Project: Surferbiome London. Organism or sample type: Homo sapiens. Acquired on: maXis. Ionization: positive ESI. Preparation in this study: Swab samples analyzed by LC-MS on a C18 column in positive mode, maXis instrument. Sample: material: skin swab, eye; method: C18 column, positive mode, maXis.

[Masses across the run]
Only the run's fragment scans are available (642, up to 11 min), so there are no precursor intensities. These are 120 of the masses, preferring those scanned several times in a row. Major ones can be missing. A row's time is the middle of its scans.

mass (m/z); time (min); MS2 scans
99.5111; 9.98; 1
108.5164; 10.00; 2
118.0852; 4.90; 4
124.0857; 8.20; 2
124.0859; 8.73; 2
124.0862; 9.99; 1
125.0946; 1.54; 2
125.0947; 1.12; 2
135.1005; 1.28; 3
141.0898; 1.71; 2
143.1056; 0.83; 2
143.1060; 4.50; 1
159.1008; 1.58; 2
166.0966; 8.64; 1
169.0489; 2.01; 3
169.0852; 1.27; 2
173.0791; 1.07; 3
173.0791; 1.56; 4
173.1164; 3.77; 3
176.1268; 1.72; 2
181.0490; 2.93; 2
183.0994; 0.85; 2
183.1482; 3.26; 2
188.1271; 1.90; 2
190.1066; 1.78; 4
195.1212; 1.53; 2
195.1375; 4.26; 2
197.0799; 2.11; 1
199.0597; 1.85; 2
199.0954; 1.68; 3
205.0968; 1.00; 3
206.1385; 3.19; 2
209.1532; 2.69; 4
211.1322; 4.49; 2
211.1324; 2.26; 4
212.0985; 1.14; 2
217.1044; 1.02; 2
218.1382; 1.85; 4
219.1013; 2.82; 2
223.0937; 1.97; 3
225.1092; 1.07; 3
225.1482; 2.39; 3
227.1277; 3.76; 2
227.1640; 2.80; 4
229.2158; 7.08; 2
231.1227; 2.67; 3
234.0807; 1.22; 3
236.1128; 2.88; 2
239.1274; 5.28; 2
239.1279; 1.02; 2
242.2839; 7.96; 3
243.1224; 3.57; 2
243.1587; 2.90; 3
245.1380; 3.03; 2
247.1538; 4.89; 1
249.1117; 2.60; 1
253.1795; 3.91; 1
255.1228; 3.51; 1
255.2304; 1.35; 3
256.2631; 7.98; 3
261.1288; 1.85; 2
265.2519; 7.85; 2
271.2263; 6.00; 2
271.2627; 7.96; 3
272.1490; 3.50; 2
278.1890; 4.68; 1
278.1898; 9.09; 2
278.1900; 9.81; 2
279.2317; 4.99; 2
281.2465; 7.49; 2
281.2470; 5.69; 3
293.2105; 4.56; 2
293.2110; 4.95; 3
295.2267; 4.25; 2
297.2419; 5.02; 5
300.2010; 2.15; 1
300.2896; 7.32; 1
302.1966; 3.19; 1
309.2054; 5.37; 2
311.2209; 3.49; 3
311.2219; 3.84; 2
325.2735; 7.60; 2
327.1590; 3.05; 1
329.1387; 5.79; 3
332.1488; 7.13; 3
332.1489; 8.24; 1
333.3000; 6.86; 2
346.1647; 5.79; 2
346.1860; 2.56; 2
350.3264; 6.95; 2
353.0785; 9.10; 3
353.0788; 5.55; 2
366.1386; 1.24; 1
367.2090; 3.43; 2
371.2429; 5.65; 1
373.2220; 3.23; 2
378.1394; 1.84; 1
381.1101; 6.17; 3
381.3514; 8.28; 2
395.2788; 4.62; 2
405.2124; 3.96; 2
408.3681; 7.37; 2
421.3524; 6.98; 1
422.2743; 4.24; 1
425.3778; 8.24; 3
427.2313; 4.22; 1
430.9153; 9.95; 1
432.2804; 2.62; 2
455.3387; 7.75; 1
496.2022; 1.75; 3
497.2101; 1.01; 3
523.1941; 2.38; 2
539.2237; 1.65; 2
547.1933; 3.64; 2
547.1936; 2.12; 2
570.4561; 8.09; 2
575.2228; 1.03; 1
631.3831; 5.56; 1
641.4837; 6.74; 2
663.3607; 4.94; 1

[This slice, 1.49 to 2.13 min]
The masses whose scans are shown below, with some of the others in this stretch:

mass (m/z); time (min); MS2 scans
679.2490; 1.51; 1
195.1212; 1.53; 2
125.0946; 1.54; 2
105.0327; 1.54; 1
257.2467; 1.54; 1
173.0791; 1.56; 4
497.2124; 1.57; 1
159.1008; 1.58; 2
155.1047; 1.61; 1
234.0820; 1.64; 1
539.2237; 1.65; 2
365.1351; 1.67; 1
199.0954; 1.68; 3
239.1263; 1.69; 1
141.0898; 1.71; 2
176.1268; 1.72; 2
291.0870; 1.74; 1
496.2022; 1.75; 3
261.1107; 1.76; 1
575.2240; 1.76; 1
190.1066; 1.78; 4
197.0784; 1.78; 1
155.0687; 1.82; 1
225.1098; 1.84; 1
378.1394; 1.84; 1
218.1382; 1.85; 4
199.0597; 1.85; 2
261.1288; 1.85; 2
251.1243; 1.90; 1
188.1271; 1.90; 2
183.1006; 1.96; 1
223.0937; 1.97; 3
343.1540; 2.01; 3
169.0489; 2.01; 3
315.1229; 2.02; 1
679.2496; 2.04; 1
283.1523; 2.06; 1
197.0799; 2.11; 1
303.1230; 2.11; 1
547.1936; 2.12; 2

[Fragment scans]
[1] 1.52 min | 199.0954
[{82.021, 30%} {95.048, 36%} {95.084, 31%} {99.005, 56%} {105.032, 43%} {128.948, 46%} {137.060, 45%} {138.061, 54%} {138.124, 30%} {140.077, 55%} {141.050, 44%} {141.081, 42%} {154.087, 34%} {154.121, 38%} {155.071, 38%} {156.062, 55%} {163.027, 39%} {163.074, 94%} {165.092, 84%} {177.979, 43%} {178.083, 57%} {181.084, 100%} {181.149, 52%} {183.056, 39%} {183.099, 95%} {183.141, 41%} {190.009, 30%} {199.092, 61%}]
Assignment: Precursor loses H2O to 181.084, 2 H2O to 163.074. Small ions: 155.071 C8H11O3+, 154.087 C8H12NO2+, 95.084 C7H11+.

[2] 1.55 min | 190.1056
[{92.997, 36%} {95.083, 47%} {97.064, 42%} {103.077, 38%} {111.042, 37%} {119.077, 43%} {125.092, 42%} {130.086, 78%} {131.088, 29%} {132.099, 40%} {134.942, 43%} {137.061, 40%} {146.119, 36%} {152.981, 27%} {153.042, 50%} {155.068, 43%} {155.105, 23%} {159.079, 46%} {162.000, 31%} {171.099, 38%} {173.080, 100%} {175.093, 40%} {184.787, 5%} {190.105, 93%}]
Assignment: Precursor loses H2O + NH3 to 155.068. Small ions: 130.086 C6H12NO2+.

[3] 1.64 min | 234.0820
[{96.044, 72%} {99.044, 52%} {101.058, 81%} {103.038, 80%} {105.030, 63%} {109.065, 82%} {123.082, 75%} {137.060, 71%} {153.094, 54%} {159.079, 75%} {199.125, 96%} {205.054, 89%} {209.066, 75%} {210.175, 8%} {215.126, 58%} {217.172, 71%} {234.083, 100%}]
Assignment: No annotation.

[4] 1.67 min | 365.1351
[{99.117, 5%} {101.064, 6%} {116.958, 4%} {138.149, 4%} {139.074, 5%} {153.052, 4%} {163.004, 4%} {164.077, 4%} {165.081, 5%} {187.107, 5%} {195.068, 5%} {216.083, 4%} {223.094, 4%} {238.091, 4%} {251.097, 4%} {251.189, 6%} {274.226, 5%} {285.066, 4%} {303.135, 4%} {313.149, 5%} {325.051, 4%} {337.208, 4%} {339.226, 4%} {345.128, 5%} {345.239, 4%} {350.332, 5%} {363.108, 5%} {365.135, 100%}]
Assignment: Ion formula probably C20H22NaO5+. This ion alone may not settle the call.

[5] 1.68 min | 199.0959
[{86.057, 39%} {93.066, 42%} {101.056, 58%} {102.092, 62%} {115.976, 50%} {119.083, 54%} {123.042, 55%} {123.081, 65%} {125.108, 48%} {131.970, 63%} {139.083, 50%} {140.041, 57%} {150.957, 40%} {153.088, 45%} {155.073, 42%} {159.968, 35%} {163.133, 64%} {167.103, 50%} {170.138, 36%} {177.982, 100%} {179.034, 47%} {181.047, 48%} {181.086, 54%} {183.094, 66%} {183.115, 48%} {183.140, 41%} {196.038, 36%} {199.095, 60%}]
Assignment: Ion formula probably C10H15O4+. A better scan would help confirm this. Much of the strong signal is not assigned to this ion.

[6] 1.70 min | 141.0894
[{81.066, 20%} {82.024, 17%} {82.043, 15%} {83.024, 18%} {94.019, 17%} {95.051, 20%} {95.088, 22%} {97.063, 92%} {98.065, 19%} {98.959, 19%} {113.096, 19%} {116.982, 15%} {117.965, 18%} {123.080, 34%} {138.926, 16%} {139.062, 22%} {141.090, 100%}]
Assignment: Small ions: 113.096 C7H13O+, 83.024 C3H3N2O+.

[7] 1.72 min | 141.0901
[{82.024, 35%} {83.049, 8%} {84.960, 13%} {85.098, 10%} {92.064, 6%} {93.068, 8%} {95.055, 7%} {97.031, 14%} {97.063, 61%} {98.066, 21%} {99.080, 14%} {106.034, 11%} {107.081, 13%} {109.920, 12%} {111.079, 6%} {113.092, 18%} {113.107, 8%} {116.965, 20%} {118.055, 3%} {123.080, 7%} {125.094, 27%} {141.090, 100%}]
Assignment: The ion is C8H13O2+. A better scan would help confirm this. Much of the strong signal is not assigned to this ion.

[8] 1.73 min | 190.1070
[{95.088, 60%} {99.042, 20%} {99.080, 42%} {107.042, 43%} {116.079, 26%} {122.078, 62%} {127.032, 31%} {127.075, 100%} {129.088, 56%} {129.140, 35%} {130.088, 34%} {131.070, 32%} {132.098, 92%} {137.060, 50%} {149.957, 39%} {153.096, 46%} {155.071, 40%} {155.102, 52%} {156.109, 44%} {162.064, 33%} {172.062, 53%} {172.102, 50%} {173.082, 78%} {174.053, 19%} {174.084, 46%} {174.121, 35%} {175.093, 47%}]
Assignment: The ion is C8H16NO4+. Much of the strong signal is not assigned to this ion.

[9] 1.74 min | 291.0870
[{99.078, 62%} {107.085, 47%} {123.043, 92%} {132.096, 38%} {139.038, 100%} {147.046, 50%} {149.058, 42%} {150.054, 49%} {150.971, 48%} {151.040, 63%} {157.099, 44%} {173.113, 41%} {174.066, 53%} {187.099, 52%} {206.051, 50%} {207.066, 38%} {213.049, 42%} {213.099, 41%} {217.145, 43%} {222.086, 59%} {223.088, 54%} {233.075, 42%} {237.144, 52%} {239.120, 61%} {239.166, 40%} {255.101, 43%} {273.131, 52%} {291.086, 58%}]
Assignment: C15H15O6+; most likely C15H14O6 as [M+H]+. No structure assigned. Much of the strong signal is not assigned to this ion.

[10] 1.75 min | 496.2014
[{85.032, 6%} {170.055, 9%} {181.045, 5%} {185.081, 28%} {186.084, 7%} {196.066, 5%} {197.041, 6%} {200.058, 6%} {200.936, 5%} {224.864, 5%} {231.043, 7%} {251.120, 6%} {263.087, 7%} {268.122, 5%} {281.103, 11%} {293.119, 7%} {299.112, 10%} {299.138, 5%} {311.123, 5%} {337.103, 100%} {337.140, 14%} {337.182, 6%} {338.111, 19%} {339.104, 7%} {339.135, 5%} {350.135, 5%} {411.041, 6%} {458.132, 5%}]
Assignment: Ion formula probably C20H34NO13+. A better scan would help confirm this.

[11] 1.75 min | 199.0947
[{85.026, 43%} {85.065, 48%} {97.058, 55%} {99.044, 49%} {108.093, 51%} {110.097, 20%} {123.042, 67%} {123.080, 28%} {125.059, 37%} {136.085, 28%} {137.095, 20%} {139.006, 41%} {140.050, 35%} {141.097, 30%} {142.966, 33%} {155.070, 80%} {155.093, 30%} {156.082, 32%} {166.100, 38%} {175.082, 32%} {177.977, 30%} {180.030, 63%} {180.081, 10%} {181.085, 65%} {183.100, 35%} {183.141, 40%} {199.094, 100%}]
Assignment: Small ions: 155.070 C8H11O3+.

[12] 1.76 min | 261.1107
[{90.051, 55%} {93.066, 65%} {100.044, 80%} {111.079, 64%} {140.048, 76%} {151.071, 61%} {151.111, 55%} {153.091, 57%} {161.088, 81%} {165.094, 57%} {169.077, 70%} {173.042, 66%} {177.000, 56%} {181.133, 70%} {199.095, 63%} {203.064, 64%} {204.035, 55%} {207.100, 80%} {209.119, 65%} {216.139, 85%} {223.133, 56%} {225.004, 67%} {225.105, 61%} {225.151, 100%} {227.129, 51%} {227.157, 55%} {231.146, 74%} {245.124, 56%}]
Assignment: Ion formula probably C13H18NaO4+. This ion alone may not settle the call. Much of the strong signal is not assigned to this ion.

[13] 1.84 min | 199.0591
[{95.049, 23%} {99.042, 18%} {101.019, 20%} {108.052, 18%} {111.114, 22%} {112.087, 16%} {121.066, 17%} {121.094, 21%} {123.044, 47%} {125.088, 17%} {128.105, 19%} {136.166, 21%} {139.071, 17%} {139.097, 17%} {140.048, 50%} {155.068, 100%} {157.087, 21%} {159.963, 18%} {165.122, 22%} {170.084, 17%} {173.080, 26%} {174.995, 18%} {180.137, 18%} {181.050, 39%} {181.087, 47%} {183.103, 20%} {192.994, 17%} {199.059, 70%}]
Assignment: The ion is C9H11O5+. A better scan would help confirm this. Much of the strong signal is not assigned to this ion.

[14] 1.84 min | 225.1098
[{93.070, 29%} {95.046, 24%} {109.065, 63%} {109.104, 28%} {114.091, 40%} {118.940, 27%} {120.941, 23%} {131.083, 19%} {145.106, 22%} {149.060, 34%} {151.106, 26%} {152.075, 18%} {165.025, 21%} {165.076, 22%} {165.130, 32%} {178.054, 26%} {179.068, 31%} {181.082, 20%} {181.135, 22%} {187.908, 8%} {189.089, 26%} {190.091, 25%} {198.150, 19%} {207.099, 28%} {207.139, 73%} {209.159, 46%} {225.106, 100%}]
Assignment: Precursor loses H2O to 207.099. Small ions: 114.091 C6H12NO+.

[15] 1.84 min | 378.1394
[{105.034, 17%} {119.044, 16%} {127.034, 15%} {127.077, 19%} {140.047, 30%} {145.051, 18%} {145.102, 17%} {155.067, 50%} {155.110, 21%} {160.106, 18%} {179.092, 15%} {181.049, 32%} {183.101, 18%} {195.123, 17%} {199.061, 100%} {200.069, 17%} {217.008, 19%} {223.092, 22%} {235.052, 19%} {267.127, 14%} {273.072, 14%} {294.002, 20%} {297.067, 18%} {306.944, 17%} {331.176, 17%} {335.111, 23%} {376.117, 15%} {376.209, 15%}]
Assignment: Ion formula probably C15H24NO10+. Much of the strong signal is not assigned to this ion.

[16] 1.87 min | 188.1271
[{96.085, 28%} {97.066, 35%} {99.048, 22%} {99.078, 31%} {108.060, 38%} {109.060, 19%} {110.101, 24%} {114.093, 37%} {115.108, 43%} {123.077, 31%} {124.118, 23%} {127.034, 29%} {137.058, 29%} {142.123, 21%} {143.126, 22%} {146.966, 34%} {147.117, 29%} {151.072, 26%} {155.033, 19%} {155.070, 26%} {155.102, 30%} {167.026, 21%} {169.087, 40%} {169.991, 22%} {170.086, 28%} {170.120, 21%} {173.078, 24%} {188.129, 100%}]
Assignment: Small ions: 142.123 C8H16NO+.

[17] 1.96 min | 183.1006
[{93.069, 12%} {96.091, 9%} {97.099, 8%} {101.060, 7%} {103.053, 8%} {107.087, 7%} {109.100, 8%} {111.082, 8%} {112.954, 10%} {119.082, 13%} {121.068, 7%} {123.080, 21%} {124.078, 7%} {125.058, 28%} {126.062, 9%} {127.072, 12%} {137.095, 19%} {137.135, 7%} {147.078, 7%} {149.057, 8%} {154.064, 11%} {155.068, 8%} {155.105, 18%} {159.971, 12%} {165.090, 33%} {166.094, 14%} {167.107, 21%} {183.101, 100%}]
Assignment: The ion is C10H15O3+. A better scan would help confirm this.

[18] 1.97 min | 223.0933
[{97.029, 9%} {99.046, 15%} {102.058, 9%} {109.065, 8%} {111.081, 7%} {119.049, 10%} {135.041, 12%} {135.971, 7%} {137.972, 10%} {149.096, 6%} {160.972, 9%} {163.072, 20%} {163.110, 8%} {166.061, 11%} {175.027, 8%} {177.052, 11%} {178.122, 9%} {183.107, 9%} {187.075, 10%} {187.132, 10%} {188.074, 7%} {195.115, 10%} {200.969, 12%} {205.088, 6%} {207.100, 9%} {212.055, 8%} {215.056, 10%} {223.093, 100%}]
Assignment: Ion formula probably C10H16NaO4+. A better scan would help confirm this.

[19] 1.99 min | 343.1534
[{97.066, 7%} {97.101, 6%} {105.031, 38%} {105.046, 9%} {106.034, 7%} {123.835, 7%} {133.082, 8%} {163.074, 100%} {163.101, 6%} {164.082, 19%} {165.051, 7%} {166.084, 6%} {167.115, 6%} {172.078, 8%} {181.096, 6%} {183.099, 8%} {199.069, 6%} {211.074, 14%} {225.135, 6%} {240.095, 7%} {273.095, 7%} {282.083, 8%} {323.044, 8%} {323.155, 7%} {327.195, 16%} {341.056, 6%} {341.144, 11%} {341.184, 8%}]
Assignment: [M+H]+ of C20H22O5; probably Di(propylene glycol) dibenzoate, CC(COCC(C)OC(=O)c1ccccc1)OC(=O)c1ccccc1 or a near isomer. Class: Benzene and substituted derivatives.
Peak formulas, by exact mass:
97.101 = C7H13+
163.074 = C10H11O2+
164.082 = C10H12O2+•
211.074 = C14H11O2+
Ranked candidates for C20H22O5 [M+H]+:
Di(propylene glycol) dibenzoate, CC(COCC(C)OC(=O)c1ccccc1)OC(=O)c1ccccc1 0.43
2-(2-benzoyloxypropoxy)propyl benzoate, CC(COC(=O)c1ccccc1)OCC(C)OC(=O)c1ccccc1 0.05
3-(3-benzoyloxypropoxy)propyl benzoate, O=C(OCCCOCCCOC(=O)c1ccccc1)c1ccccc1 0.05
none of these 0.47

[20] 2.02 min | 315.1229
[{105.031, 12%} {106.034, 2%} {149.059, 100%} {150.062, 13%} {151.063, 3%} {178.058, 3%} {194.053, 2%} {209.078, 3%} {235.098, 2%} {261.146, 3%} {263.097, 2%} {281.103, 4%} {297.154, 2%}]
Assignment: Likely Diethylene glycol dibenzoate, O=C(OCCOCCOC(=O)c1ccccc1)c1ccccc1 (C18H18O5, [M+H]+). A better scan would help confirm this.
Peak formulas, by exact mass:
149.059 = C9H9O2+ (piece *CCOC(=O)c1ccccc1)
Ranked candidates for C18H18O5 [M+H]+:
Diethylene glycol dibenzoate, O=C(OCCOCCOC(=O)c1ccccc1)c1ccccc1 0.81
none of these 0.19

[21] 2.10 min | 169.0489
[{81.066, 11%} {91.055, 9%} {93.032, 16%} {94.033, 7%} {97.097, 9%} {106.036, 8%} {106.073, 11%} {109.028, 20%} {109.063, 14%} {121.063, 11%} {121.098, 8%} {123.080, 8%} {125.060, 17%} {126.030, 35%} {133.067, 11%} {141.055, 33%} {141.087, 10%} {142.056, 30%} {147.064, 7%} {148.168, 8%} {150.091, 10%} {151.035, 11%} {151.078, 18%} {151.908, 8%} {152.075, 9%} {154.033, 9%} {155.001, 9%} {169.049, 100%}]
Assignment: The ion is C8H9O4+. A better scan would help confirm this.

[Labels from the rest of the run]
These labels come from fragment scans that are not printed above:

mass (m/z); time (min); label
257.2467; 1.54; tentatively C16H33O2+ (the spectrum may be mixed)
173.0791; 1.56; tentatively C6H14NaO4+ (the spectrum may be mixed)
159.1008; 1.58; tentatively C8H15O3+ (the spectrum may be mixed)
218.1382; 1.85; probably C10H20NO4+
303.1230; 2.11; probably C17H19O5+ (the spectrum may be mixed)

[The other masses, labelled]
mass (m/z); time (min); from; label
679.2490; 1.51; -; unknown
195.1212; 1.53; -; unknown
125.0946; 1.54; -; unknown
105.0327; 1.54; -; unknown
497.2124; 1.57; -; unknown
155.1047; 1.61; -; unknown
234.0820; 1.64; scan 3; unknown
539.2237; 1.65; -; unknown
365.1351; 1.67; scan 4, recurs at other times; tentatively C20H22NaO5+ (perhaps background, or a peak's tail)
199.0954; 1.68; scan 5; tentatively C10H15O4+ (the spectrum may be mixed)
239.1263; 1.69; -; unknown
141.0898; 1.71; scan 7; probably C8H13O2+ (the spectrum may be mixed)
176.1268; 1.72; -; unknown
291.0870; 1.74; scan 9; probably C15H14O6 [M+H]+ (the spectrum may be mixed)
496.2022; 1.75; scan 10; tentatively C20H34NO13+
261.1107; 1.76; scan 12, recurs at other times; tentatively C13H18NaO4+ (the spectrum may be mixed) (perhaps background, or a peak's tail)
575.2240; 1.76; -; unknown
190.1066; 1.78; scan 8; probably C8H16NO4+ (the spectrum may be mixed)
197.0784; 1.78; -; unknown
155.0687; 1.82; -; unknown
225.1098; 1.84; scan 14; unknown
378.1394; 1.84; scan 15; tentatively C15H24NO10+ (the spectrum may be mixed)
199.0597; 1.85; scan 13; probably C9H11O5+ (the spectrum may be mixed)
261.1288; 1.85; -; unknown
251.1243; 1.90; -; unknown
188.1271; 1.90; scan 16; unknown
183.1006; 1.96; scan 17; probably C10H15O3+
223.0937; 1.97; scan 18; tentatively C10H16NaO4+
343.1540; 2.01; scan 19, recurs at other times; likely Di(propylene glycol) dibenzoate or an isomer, C20H22O5 [M+H]+, usually a lab contaminant (perhaps background, or a peak's tail)
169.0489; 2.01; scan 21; probably C8H9O4+
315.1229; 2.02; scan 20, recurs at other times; likely Diethylene glycol dibenzoate, C18H18O5 [M+H]+, usually a lab contaminant (perhaps background, or a peak's tail)
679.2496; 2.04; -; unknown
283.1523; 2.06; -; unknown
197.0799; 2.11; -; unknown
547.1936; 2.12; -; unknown